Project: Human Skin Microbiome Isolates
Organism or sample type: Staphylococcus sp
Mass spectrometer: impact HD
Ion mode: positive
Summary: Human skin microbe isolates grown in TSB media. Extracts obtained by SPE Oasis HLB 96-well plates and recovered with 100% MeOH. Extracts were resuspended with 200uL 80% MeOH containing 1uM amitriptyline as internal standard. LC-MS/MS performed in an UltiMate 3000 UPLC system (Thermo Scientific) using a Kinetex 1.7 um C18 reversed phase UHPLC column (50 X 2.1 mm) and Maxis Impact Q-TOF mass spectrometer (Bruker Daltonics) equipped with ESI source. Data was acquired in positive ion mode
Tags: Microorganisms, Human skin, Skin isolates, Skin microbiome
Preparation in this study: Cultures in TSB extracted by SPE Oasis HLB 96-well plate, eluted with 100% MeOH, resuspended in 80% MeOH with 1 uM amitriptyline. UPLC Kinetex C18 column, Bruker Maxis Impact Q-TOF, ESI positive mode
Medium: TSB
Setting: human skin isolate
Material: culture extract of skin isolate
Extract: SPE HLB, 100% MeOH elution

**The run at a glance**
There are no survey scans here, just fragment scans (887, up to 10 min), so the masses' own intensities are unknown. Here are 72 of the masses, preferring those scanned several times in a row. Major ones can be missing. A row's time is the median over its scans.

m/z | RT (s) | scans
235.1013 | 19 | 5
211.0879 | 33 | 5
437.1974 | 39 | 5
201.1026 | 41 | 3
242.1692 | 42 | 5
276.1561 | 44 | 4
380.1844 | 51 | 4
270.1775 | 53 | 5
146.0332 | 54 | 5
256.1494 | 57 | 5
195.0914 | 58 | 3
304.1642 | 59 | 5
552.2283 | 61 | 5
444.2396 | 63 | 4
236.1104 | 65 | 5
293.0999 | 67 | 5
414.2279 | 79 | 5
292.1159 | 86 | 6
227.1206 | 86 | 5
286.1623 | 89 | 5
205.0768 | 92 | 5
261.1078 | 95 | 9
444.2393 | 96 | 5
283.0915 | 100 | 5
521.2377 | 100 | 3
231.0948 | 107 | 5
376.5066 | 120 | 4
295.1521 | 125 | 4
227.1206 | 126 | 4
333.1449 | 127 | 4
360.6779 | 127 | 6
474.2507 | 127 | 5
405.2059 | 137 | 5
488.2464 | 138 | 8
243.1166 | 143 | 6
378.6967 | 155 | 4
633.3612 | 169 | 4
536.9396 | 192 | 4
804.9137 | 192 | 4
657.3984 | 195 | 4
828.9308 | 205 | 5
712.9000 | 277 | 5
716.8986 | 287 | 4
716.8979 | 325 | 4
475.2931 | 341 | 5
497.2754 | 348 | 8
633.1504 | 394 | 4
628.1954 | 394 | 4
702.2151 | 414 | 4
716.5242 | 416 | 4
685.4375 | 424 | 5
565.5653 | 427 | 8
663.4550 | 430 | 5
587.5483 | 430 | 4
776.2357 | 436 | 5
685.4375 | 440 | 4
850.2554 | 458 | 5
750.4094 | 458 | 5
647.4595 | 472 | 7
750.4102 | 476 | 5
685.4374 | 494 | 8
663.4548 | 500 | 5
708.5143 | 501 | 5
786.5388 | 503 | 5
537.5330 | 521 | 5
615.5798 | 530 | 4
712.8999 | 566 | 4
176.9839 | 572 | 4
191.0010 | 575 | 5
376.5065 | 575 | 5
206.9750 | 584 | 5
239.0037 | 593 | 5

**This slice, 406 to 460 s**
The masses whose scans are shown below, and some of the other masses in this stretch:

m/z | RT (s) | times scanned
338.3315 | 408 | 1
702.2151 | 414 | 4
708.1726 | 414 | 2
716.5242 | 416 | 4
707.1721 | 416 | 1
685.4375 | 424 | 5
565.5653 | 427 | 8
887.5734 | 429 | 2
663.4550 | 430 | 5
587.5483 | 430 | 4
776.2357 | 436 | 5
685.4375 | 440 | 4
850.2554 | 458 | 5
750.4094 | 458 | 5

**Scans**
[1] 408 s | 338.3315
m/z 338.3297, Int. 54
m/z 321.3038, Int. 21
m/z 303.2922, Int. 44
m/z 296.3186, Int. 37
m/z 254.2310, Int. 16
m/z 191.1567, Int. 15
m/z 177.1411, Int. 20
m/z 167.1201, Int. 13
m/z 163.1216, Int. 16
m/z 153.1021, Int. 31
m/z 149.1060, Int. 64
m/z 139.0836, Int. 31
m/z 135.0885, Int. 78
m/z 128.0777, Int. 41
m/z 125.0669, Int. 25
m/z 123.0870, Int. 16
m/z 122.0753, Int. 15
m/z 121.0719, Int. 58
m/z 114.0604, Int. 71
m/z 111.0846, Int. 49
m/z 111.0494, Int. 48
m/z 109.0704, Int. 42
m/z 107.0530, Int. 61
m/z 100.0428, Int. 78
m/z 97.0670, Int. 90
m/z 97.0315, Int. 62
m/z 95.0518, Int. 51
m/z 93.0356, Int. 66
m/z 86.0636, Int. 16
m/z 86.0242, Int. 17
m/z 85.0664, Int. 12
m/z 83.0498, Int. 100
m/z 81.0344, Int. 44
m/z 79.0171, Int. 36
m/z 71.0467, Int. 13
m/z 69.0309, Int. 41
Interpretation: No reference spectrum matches. No confident formula. Neutral losses: NH3 to 321.3038.

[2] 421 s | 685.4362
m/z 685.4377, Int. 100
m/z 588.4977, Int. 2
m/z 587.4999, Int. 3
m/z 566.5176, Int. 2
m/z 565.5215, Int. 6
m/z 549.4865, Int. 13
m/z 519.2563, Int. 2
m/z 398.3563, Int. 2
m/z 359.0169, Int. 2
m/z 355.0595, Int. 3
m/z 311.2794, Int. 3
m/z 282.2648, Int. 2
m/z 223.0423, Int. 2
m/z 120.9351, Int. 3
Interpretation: Composition C42H63NaO4P+; not identified further. This ion alone may not settle the call.

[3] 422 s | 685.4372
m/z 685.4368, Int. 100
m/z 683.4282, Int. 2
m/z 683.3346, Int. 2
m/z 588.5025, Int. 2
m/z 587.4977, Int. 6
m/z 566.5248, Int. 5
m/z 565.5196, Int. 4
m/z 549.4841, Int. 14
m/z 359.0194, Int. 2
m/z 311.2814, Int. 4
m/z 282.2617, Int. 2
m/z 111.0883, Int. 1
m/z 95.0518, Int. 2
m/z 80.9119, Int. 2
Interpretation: Ion formula probably C37H67O7P2+. This scan alone may not settle the call.

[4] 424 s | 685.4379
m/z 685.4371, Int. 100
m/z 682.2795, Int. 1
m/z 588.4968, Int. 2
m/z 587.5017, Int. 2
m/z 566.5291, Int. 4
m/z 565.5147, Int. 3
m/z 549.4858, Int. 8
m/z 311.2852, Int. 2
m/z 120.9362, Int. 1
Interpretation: Ion formula probably C37H67O7P2+. This scan alone may not settle the call.

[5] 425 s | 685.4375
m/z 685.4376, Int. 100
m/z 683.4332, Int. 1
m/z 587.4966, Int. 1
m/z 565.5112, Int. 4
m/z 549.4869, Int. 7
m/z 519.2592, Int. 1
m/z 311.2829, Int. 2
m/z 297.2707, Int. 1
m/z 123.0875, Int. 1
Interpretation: Composition C42H63NaO4P+; not identified further. This ion alone may not settle the call.

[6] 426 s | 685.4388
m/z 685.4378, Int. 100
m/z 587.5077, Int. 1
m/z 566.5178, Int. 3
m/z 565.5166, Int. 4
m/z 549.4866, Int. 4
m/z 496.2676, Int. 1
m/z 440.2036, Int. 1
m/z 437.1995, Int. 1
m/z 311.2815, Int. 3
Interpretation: Ion formula probably C42H63NaO4P+. This ion alone may not settle the call.

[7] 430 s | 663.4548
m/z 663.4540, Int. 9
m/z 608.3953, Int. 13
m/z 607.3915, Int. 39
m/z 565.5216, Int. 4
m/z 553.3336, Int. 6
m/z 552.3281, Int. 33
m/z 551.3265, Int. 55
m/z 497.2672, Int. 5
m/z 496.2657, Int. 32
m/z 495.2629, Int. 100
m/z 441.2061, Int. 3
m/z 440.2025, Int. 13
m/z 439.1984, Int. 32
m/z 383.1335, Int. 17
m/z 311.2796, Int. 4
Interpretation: Composition C42H64O4P+; not identified further. This scan alone may not settle the call.

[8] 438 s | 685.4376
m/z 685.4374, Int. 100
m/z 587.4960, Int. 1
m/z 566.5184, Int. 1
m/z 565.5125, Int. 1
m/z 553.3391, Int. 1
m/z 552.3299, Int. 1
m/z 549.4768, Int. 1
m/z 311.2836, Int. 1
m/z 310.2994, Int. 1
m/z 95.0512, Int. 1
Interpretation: Ion formula probably C37H67O7P2+. This scan alone may not settle the call.

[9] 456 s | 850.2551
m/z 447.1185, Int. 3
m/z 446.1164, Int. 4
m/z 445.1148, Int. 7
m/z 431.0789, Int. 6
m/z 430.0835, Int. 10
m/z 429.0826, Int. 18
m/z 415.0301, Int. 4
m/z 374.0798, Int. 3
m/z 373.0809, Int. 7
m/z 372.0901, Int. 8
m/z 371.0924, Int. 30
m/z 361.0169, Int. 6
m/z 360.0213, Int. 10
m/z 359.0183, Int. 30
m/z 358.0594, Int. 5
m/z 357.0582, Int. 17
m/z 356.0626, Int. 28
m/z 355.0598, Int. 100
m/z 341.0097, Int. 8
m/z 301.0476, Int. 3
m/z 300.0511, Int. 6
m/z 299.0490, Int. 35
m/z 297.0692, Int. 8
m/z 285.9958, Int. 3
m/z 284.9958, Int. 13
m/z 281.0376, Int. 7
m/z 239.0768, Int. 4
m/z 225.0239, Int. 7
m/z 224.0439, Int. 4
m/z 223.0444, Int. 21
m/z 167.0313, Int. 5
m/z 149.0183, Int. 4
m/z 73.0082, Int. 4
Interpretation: Ion formula probably C42H44NO18+. This ion alone may not settle the call.
Fragment ions: 223.0444 C7H11O8+; 225.0239 C6H9O9+; 239.0768 C8H15O8+; 284.9958 C6H7NO12+•; 371.0924 C23H15O5+; 429.0826 C21H17O10+; 430.0835 C13H20NO15+

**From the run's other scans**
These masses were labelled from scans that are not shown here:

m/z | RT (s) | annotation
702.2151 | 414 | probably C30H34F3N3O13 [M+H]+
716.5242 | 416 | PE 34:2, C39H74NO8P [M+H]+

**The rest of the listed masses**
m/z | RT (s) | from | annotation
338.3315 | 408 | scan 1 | unassigned
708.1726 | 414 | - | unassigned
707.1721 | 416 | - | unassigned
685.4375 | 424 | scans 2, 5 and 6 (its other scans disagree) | probably C42H63NaO4P+
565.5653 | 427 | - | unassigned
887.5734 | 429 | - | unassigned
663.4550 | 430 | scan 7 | probably C42H64O4P+
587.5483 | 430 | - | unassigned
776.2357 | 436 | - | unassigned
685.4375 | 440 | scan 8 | tentatively C37H67O7P2+
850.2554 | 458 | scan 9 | tentatively C42H44NO18+
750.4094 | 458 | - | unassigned